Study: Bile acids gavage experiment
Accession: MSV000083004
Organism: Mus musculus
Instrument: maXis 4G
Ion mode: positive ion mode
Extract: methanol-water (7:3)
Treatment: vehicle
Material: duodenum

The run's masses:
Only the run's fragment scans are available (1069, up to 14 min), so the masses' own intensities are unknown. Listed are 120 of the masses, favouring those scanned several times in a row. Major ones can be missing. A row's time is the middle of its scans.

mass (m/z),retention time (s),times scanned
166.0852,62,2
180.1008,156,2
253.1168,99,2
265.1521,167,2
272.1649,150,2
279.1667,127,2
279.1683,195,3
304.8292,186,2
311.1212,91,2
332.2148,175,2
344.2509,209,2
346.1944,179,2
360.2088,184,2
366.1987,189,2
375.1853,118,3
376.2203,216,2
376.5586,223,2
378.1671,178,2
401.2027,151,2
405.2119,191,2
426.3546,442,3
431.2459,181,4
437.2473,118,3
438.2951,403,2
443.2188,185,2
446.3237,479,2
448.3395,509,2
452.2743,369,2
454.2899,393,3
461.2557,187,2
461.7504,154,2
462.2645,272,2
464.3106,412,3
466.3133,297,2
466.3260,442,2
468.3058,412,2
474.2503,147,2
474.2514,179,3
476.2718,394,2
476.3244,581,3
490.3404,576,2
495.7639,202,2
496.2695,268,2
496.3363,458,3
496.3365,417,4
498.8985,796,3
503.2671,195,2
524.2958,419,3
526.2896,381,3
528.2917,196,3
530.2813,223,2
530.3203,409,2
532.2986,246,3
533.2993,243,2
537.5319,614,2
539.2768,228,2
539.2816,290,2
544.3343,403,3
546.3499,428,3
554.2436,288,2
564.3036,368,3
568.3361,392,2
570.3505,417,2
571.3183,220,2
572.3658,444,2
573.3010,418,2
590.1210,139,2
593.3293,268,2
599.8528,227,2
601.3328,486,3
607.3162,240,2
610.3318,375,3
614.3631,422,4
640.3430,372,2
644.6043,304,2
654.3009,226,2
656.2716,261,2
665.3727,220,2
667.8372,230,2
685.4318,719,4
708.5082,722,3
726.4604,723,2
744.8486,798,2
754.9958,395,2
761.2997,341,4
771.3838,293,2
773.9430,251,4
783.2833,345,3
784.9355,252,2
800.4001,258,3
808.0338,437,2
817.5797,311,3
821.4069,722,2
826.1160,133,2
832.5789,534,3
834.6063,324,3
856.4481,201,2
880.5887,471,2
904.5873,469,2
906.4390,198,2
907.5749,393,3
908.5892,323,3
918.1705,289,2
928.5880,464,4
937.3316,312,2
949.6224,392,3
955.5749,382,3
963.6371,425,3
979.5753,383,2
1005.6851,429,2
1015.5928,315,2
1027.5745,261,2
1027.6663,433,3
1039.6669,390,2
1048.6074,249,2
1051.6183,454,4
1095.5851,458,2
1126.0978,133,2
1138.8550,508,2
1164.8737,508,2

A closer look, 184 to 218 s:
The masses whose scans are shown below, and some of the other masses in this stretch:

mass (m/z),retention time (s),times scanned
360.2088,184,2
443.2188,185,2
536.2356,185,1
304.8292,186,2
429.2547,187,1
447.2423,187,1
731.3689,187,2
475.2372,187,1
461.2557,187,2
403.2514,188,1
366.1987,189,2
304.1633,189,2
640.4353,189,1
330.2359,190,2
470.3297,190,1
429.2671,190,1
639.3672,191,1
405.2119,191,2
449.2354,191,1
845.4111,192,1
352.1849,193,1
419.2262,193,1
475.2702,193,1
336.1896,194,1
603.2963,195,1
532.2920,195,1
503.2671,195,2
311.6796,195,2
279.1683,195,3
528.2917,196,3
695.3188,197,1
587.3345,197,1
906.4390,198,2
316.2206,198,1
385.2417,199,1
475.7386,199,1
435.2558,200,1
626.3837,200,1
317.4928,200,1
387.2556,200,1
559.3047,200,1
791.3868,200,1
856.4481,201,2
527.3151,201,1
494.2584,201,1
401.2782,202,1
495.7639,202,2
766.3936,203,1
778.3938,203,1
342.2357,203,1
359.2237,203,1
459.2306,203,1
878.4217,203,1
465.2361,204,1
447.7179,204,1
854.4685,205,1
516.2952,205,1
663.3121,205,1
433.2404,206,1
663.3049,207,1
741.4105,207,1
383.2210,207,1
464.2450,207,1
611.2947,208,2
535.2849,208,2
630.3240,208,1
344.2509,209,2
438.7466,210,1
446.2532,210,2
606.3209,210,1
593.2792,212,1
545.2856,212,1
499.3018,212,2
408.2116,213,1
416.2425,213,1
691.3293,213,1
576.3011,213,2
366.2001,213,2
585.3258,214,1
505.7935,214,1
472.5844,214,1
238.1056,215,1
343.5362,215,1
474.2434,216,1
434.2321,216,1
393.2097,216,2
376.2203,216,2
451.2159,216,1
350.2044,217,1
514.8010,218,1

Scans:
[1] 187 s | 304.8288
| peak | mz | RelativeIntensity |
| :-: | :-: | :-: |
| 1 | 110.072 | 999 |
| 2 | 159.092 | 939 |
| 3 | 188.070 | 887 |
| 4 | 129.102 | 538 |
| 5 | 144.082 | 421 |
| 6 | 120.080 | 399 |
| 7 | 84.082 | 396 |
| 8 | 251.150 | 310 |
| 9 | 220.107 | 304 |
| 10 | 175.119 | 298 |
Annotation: Formula: undetermined. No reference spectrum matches.

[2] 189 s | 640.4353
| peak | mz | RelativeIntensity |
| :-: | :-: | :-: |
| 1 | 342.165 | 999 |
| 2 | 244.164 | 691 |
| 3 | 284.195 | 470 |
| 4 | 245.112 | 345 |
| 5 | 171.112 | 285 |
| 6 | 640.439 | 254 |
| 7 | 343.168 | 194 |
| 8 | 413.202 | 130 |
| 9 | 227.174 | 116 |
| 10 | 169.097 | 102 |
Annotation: C31H58N7O7+; most likely C31H57N7O7 as [M+H]+. No structure assigned. Estimated probability 0.91.
Fragment ions:
169.097: C8H13N2O2+
245.112: C8H15N5O4+•
413.202: C18H29N4O7+
640.439: C31H58N7O7+ (precursor)

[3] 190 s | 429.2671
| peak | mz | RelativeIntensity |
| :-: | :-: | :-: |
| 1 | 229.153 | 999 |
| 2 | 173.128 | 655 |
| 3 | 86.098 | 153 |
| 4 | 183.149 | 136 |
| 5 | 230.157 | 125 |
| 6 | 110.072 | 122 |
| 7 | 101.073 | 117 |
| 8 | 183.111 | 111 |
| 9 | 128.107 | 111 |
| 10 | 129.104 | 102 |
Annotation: C20H37N4O6+; most likely C20H36N4O6 as [M+H]+. No structure assigned. Estimated probability 0.96.
Structure candidates for C20H36N4O6 [M+H]+, most likely first:
CCC(C)C(NC(=O)C1CCCN1C(=O)C(NC(=O)C(N)C(C)O)C(C)C)C(=O)O (in silico) (7%)
CC(C)CC(NC(=O)C1CCCN1C(=O)C(NC(=O)C(N)C(C)O)C(C)C)C(=O)O (in silico) (6%)
none of these (87%)
Fragment ions:
110.072: C5H8N3+
128.107: C7H14NO+
173.128: C8H17N2O2+
183.149: C10H19N2O+
229.153: C11H21N2O3+

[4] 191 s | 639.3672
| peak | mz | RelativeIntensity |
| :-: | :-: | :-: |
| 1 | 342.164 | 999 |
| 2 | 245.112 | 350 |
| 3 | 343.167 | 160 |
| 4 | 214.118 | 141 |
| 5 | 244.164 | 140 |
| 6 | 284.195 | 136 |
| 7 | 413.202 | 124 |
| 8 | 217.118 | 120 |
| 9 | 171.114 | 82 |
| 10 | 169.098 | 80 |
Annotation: C30H51N6O9+; most likely C30H50N6O9 as [M+H]+. No structure assigned. Estimated probability 0.92.
Fragment ions:
169.098: C8H13N2O2+
171.114: C8H15N2O2+
214.118: C9H16N3O3+
217.118: C9H17N2O4+
245.112: C8H15N5O4+•
413.202: C18H29N4O7+

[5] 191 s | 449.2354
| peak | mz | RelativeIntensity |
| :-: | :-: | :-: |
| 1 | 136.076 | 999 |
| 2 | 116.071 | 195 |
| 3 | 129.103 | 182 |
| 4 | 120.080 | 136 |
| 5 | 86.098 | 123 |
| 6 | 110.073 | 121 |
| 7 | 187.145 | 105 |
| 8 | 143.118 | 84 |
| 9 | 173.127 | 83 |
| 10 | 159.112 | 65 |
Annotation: C22H33N4O6+; most likely C22H32N4O6 as [M+H]+. No structure assigned. Estimated probability 0.90.
Fragment ions:
116.071: C5H10NO2+
120.080: C8H10N+
136.076: C8H10NO+
143.118: C7H15N2O+
159.112: C7H15N2O2+

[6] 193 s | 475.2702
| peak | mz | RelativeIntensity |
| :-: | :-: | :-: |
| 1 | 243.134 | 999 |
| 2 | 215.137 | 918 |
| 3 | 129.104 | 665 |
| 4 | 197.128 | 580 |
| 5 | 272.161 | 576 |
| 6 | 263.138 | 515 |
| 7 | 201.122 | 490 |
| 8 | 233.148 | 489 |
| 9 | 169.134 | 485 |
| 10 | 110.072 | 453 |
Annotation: Small ions: 169.134 C9H17N2O+. Formula: undetermined. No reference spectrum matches.

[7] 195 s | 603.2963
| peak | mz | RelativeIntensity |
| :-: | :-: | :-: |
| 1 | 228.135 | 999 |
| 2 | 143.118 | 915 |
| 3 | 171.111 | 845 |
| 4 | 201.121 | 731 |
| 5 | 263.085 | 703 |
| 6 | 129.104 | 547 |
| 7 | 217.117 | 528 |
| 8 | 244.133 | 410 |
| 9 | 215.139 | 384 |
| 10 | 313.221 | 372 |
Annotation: Small ions: 143.118 C7H15N2O+. Formula: undetermined. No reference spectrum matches.

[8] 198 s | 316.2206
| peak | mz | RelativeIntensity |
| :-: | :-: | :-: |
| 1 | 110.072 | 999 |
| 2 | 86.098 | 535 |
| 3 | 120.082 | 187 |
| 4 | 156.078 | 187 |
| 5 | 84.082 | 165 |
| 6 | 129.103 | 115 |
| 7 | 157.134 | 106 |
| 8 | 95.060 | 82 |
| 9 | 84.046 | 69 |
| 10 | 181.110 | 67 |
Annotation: Ion formula probably C15H30N3O4+. A better scan would help confirm this. Estimated probability 0.75.
Fragment ions:
95.060: C5H7N2+
156.078: C6H10N3O2+
157.134: C8H17N2O+

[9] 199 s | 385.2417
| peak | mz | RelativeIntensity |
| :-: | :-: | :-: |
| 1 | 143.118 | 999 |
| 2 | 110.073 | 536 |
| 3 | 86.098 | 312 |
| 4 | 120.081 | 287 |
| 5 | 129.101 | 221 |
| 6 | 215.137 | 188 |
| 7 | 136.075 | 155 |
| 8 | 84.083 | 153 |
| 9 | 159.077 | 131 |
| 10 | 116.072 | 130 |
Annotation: Ion formula probably C18H33N4O5+. Estimated probability 0.58.
Fragment ions:
120.081: C8H10N+
136.075: C6H8N4+•
143.118: C7H15N2O+
159.077: C6H11N2O3+

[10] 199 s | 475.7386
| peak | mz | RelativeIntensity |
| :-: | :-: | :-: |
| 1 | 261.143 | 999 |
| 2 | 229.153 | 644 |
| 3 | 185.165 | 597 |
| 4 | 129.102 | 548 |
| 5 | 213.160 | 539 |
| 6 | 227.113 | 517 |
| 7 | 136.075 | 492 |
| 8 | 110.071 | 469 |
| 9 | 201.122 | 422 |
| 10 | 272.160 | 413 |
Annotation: Formula: undetermined. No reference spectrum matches.

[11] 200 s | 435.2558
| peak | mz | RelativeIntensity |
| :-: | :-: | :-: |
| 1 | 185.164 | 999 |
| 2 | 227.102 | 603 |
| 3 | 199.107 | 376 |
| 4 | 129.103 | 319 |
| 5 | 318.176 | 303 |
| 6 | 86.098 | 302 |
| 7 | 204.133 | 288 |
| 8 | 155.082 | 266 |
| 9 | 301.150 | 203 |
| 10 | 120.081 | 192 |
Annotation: Small ions: 155.082 C7H11N2O2+, 120.081 C8H10N+. Possible markers: 120.081 (phenylalanine immonium). Formula: undetermined. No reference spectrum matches.

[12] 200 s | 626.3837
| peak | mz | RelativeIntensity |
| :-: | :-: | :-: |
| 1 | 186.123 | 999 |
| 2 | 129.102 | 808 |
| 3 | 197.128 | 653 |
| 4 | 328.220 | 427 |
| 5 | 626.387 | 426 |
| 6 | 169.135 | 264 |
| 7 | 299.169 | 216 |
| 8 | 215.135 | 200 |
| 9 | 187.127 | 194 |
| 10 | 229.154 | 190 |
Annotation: C29H52N7O8+; most likely C29H51N7O8 as [M+H]+. No structure assigned. Estimated probability 0.82.
Fragment ions:
186.123: C8H16N3O2+
197.128: C10H17N2O2+
229.154: C11H21N2O3+
299.169: C12H27O8+
328.220: C11H30N5O6+
626.387: C29H52N7O8+ (precursor)

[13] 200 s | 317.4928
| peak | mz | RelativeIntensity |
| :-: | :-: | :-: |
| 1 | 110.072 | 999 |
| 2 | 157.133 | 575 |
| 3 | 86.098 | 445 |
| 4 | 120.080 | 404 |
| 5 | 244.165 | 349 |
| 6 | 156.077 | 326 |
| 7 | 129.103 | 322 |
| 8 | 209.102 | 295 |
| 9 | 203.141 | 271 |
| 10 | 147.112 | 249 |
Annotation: Formula: undetermined. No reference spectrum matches.

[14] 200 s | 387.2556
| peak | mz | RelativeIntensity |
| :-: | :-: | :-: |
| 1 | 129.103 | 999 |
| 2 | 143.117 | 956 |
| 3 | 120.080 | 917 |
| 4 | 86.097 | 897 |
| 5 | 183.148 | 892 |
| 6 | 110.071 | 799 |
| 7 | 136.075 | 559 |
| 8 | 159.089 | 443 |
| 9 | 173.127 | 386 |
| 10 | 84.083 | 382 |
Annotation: Small ions: 120.080 C8H10N+, 110.071 C5H8N3+. Possible markers: 120.080 (phenylalanine immonium), 110.071 (histidine immonium). Formula: undetermined. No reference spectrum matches.

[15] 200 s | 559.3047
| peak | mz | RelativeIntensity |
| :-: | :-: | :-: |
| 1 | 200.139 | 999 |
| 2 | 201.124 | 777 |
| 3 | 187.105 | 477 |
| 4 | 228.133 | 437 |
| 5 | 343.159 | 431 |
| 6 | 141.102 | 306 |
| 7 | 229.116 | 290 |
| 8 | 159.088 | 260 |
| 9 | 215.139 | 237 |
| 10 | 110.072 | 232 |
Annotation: C24H43N6O9+; most likely C24H42N6O9 as [M+H]+. No structure assigned. A better scan would help confirm this. Estimated probability 0.84.
Structure candidates for C24H42N6O9 [M+H]+, most likely first:
CC(C)CC(NC(=O)C(N)CC(N)=O)C(=O)NC(CC(=O)O)C(=O)NC(C(=O)NC(C(=O)O)C(C)C)C(C)C (in silico) (12%)
none of these (88%)
Fragment ions:
141.102: C7H13N2O+
159.088: C5H11N4O2+
200.139: C9H18N3O2+
201.124: C9H17N2O3+
215.139: C10H19N2O3+
228.133: C8H16N6O2+•
229.116: C8H15N5O3+•

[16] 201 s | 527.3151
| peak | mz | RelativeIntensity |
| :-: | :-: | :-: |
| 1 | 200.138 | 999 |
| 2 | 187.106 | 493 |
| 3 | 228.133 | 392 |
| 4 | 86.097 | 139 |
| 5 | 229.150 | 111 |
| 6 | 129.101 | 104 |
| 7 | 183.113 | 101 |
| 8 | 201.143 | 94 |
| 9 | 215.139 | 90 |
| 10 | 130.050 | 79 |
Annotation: Ion formula probably C24H43N6O7+. Estimated probability 0.69.
Fragment ions:
130.050: C5H8NO3+
183.113: C9H15N2O2+
215.139: C10H19N2O3+
228.133: C8H16N6O2+•

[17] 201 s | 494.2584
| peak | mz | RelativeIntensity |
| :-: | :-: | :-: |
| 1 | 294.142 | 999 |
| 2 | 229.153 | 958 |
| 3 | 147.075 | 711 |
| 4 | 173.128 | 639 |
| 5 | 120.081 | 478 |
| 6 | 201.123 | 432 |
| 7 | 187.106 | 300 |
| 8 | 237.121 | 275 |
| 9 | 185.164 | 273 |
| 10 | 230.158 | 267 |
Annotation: C23H36N5O7+; most likely C23H35N5O7 as [M+H]+. No structure assigned. Estimated probability 0.89. Likely class: Polypeptides. A better scan would help confirm this.
Structure candidates for C23H35N5O7 [M+H]+, most likely first:
CCC(C)C(NC(=O)C(N)CO)C(=O)NC(Cc1ccccc1)C(=O)NC(CCC(N)=O)C(=O)O (in silico) (6%)
CC(C)CC(NC(=O)C(N)CO)C(=O)NC(Cc1ccccc1)C(=O)NC(CCC(N)=O)C(=O)O (in silico) (4%)
none of these (90%)
Fragment ions:
120.081: C8H10N+
173.128: C8H17N2O2+
201.123: C9H17N2O3+

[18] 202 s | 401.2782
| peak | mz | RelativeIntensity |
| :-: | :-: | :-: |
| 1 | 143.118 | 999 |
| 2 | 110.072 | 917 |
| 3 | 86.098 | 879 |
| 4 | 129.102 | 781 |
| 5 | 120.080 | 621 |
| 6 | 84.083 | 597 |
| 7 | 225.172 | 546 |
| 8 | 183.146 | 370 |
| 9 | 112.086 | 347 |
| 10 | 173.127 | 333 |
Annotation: Small ions: 143.118 C7H15N2O+, 120.080 C8H10N+, 112.086 C5H10N3+. Possible markers: 120.080 (phenylalanine immonium). Formula: undetermined. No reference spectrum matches.

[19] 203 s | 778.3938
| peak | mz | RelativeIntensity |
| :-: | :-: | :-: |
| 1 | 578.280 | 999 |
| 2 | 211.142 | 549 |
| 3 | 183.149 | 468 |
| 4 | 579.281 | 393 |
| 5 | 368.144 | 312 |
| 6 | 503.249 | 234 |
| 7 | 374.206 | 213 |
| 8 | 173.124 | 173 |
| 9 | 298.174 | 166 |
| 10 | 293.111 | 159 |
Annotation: C36H56N7O12+; most likely C36H55N7O12 as [M+H]+. No structure assigned. Estimated probability 0.94.
Fragment ions:
183.149: C10H19N2O+
211.142: C9H17N5O+•
374.206: C20H28N3O4+

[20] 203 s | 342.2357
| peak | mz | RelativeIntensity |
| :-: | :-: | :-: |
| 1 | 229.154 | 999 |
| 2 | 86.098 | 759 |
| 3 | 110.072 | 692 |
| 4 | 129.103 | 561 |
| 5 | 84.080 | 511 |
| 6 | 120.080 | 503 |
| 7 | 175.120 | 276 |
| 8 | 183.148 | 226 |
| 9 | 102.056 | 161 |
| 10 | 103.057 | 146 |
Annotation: C17H32N3O4+; most likely C17H31N3O4 as [M+H]+. No structure assigned. A better scan would help confirm this. Estimated probability 0.71.
Structure candidates for C17H31N3O4 [M+H]+, most likely first:
diprotin A, CCC(C)C(N)C(=O)N1CCCC1C(=O)NC(C(=O)O)C(C)CC (17%)
Ile-Leu-Pro, CCC(C)C(N)C(=O)NC(CC(C)C)C(=O)N1CCCC1C(=O)O (4%)
Leu-Pro-Ile, CCC(C)C(NC(=O)C1CCCN1C(=O)C(N)CC(C)C)C(=O)O (4%)
Leu-Leu-Pro, CC(C)CC(N)C(=O)NC(CC(C)C)C(=O)N1CCCC1C(=O)O (4%)
Ile-Pro-Leu, CCC(C)C(N)C(=O)N1CCCC1C(=O)NC(CC(C)C)C(=O)O (4%)
none of these (67%)
Fragment ions:
84.080: C5H10N+
120.080: C8H10N+
183.148: C10H19N2O+
229.154: C11H21N2O3+

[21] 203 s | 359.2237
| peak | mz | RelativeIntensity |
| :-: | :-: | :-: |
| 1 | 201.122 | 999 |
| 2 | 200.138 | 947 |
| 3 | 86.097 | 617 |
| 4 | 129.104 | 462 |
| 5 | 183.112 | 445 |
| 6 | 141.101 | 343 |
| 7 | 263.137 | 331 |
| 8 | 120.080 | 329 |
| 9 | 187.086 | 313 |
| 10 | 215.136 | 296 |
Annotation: Small ions: 120.080 C8H10N+. Possible markers: 120.080 (phenylalanine immonium). Formula: undetermined. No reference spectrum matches.

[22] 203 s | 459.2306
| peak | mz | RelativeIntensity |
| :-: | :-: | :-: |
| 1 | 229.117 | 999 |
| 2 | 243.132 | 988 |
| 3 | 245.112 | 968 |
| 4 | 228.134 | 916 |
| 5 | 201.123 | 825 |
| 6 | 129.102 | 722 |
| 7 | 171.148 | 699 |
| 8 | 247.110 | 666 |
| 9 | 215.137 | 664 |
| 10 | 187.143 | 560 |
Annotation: Formula: undetermined. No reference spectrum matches.

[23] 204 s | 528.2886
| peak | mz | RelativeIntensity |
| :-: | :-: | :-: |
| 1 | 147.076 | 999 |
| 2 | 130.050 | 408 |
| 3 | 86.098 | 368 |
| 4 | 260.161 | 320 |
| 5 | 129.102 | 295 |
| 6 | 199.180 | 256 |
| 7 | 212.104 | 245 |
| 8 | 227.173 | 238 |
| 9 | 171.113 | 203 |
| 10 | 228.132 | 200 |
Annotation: Small ions: 147.076 C5H11N2O3+, 130.050 C5H8NO3+. Formula: undetermined. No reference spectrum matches.

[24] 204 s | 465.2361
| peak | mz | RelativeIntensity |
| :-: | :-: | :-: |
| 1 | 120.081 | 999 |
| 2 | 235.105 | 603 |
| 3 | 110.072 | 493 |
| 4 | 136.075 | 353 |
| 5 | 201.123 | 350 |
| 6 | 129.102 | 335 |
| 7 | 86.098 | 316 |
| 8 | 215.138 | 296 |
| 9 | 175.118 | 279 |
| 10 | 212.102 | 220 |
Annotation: Small ions: 120.081 C8H10N+. Possible markers: 120.081 (phenylalanine immonium). Formula: undetermined. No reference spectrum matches.

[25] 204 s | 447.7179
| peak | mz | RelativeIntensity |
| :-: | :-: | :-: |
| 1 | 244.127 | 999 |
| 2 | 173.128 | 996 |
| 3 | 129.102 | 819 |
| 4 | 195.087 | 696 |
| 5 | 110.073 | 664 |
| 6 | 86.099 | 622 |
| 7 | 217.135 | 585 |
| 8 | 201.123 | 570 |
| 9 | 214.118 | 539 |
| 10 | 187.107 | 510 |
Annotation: Small ions: 173.128 C8H17N2O2+. Formula: undetermined. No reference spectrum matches.

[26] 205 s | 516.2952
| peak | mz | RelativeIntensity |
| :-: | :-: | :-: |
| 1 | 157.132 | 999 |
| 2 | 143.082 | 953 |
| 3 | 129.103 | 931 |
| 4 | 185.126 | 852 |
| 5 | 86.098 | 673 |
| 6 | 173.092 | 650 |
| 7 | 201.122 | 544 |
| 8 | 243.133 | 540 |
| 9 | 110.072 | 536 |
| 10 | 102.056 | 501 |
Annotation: Formula: undetermined. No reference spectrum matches.

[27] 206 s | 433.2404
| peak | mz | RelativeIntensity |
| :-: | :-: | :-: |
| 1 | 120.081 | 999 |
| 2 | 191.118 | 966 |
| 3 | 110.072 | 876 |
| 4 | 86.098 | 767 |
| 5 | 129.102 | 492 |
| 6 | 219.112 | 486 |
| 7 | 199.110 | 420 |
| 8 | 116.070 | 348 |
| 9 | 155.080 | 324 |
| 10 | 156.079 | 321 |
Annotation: Small ions: 120.081 C8H10N+, 116.070 C5H10NO2+. Possible markers: 120.081 (phenylalanine immonium). Formula: undetermined. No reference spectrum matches.

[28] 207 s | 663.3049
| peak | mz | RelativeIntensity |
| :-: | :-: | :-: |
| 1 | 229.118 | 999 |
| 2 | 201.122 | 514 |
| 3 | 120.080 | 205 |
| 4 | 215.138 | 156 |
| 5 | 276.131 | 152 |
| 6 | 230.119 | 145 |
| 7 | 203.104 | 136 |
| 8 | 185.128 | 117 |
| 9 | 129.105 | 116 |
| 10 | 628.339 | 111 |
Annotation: Small ions: 120.080 C8H10N+. Possible markers: 120.080 (phenylalanine immonium). Formula: undetermined. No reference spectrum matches.

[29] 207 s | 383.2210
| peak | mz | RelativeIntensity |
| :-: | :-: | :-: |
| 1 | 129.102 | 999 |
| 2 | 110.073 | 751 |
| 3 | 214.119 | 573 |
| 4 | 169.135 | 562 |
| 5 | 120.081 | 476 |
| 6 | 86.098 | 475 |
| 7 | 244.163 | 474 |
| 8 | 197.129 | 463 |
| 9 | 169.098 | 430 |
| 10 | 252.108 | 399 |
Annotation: Small ions: 120.081 C8H10N+. Possible markers: 120.081 (phenylalanine immonium). Formula: undetermined. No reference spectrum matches.

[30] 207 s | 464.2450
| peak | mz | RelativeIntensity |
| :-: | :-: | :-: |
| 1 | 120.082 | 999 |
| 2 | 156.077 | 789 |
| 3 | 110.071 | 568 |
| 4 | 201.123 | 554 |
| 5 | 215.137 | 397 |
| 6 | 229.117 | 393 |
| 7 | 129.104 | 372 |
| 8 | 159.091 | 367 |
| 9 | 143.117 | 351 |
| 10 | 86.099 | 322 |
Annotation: Small ions: 159.091 C10H11N2+, 156.077 C6H10N3O2+, 120.082 C8H10N+, 110.071 C5H8N3+. Possible markers: 159.091 (tryptophan immonium), 120.082 (phenylalanine immonium), 110.071 (histidine immonium). Formula: undetermined. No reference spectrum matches.

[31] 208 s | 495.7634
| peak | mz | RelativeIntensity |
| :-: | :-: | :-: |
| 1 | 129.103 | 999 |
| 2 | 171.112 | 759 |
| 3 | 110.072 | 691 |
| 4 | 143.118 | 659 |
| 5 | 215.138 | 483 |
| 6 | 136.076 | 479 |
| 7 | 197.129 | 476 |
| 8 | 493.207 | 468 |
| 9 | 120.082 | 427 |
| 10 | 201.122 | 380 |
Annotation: Small ions: 136.076 C8H10NO+. Possible markers: 136.076 (tyrosine immonium). Formula: undetermined. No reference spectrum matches.

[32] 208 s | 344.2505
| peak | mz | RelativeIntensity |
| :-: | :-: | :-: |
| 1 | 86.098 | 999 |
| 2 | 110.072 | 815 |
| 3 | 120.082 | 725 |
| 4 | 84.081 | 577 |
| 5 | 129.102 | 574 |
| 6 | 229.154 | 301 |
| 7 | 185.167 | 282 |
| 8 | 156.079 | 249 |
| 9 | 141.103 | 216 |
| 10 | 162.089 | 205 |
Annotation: Ion formula probably C17H34N3O4+. A better scan would help confirm this.

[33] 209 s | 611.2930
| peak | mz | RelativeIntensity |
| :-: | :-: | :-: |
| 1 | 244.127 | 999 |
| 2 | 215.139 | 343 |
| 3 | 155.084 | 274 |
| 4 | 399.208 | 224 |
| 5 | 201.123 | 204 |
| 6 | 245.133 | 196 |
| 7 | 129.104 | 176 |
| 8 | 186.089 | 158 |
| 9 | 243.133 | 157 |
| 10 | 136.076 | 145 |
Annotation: Small ions: 136.076 C8H10NO+. Formula: undetermined. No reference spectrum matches.

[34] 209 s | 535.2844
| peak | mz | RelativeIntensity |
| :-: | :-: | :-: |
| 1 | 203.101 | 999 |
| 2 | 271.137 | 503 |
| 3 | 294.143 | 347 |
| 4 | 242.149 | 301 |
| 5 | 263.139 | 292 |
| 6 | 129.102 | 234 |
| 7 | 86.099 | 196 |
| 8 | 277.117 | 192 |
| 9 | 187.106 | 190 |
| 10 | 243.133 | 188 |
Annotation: C25H39N6O7+; most likely C25H38N6O7 as [M+H]+. No structure assigned. A better scan would help confirm this. Estimated probability 0.70.
Fragment ions:
242.149: C11H20N3O3+
263.139: C14H19N2O3+
277.117: C14H17N2O4+

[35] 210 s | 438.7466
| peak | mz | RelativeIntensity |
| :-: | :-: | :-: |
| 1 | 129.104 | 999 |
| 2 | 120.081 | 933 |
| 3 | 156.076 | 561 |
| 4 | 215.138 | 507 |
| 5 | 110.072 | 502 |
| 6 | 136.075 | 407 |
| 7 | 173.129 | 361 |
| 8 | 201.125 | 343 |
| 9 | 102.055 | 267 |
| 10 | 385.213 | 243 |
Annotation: Small ions: 156.076 C6H10N3O2+, 120.081 C8H10N+, 102.055 C4H8NO2+. Possible markers: 120.081 (phenylalanine immonium). Formula: undetermined. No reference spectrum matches.

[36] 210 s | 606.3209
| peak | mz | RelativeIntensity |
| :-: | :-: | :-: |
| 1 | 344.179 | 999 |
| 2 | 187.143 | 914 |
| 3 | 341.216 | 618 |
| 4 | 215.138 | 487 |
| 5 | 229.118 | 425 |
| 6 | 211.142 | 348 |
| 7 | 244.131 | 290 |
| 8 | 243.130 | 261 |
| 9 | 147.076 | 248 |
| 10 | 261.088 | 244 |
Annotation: Small ions: 147.076 C5H11N2O3+. Formula: undetermined. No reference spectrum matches.

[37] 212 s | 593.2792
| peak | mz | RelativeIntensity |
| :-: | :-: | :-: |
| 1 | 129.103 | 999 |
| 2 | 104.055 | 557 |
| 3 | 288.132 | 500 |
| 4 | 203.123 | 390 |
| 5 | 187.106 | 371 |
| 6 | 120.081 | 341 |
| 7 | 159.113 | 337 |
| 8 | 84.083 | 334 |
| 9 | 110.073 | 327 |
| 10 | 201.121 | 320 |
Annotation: Small ions: 159.113 C7H15N2O2+, 120.081 C8H10N+. Possible markers: 120.081 (phenylalanine immonium). Formula: undetermined. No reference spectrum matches.

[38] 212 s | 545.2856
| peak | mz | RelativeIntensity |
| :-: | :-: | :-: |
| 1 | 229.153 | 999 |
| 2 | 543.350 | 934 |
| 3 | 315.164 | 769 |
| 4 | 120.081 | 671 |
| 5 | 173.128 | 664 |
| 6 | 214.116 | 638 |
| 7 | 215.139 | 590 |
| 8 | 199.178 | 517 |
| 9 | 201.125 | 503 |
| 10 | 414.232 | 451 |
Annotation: Small ions: 120.081 C8H10N+. Possible markers: 120.081 (phenylalanine immonium). Formula: undetermined. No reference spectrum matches.

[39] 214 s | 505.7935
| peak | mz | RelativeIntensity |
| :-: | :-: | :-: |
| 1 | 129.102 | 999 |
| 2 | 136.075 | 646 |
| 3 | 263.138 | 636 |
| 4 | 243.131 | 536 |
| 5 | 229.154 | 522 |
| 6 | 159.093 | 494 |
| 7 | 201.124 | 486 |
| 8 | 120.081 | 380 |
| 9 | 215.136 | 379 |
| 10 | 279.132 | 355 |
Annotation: Small ions: 120.081 C8H10N+. Possible markers: 120.081 (phenylalanine immonium). Formula: undetermined. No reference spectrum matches.

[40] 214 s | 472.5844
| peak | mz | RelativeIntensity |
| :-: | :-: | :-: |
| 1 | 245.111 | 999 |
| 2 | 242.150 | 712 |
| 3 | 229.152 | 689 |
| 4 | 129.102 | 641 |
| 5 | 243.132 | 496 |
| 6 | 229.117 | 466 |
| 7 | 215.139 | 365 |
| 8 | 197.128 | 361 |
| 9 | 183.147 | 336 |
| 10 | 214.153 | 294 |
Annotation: Formula: undetermined. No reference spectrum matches.

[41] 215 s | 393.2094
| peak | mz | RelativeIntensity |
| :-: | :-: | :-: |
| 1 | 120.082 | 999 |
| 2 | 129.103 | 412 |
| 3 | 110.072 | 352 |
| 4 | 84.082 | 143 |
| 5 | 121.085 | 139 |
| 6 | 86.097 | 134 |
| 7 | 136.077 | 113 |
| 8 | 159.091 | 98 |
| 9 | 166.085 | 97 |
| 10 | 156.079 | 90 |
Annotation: Ion formula C19H29N4O5+; adduct and structure open. A better scan would help confirm this.

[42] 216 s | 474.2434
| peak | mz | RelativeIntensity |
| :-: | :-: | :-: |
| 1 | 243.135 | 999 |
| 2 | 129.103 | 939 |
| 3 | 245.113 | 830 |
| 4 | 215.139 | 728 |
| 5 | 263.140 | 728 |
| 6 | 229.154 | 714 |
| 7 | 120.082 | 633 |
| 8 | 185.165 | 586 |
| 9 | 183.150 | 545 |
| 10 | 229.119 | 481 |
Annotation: Small ions: 120.082 C8H10N+. Possible markers: 120.082 (phenylalanine immonium). Formula: undetermined. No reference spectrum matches.

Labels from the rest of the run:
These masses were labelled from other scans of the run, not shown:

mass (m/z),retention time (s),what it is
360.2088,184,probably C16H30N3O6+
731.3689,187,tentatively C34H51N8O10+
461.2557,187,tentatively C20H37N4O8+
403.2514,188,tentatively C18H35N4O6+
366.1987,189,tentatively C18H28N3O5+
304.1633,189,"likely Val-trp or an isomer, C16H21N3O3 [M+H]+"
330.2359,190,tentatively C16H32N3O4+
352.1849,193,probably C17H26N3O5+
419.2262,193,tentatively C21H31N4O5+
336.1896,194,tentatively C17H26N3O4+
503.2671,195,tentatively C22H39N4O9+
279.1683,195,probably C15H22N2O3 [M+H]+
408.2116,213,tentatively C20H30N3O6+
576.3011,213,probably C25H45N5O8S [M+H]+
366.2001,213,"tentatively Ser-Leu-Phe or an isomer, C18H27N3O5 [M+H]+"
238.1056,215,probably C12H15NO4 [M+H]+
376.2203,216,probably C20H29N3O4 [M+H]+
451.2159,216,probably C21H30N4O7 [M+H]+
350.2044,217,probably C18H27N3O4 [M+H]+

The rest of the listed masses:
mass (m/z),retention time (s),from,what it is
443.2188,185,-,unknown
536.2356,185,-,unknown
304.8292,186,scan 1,unknown
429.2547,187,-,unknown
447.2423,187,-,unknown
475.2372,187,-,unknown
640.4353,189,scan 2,probably C31H57N7O7 [M+H]+
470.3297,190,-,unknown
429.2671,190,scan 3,probably C20H36N4O6 [M+H]+
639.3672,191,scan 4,probably C30H50N6O9 [M+H]+
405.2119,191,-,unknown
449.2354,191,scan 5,probably C22H32N4O6 [M+H]+
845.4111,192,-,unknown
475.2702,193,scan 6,unknown
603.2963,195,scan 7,unknown
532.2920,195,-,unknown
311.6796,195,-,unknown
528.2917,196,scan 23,unknown
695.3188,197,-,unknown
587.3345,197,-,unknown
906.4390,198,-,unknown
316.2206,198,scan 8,tentatively C15H30N3O4+
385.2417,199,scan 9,tentatively C18H33N4O5+
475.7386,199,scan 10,unknown
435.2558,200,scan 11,unknown
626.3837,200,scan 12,probably C29H51N7O8 [M+H]+
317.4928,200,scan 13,unknown
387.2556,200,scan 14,unknown
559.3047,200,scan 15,probably C24H42N6O9 [M+H]+
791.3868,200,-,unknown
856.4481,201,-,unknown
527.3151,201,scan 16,tentatively C24H43N6O7+
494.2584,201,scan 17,probably C23H35N5O7 [M+H]+
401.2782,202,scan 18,unknown
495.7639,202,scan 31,unknown
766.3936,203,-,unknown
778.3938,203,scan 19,probably C36H55N7O12 [M+H]+
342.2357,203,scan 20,probably C17H31N3O4 [M+H]+
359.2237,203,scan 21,unknown
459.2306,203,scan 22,unknown
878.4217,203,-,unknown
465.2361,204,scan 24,unknown
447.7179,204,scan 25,unknown
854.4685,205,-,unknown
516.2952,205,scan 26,unknown
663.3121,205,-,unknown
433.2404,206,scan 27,unknown
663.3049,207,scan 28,unknown
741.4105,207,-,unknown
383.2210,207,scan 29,unknown
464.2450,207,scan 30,unknown
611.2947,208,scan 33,unknown
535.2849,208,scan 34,probably C25H38N6O7 [M+H]+
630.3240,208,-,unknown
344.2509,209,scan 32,tentatively C17H34N3O4+
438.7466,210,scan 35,unknown
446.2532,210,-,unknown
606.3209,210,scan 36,unknown
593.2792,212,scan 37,unknown
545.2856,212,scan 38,unknown
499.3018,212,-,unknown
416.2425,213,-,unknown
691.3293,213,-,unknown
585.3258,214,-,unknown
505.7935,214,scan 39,unknown
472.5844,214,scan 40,unknown
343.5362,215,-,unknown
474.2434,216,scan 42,unknown
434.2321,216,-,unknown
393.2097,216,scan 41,probably C19H29N4O5+
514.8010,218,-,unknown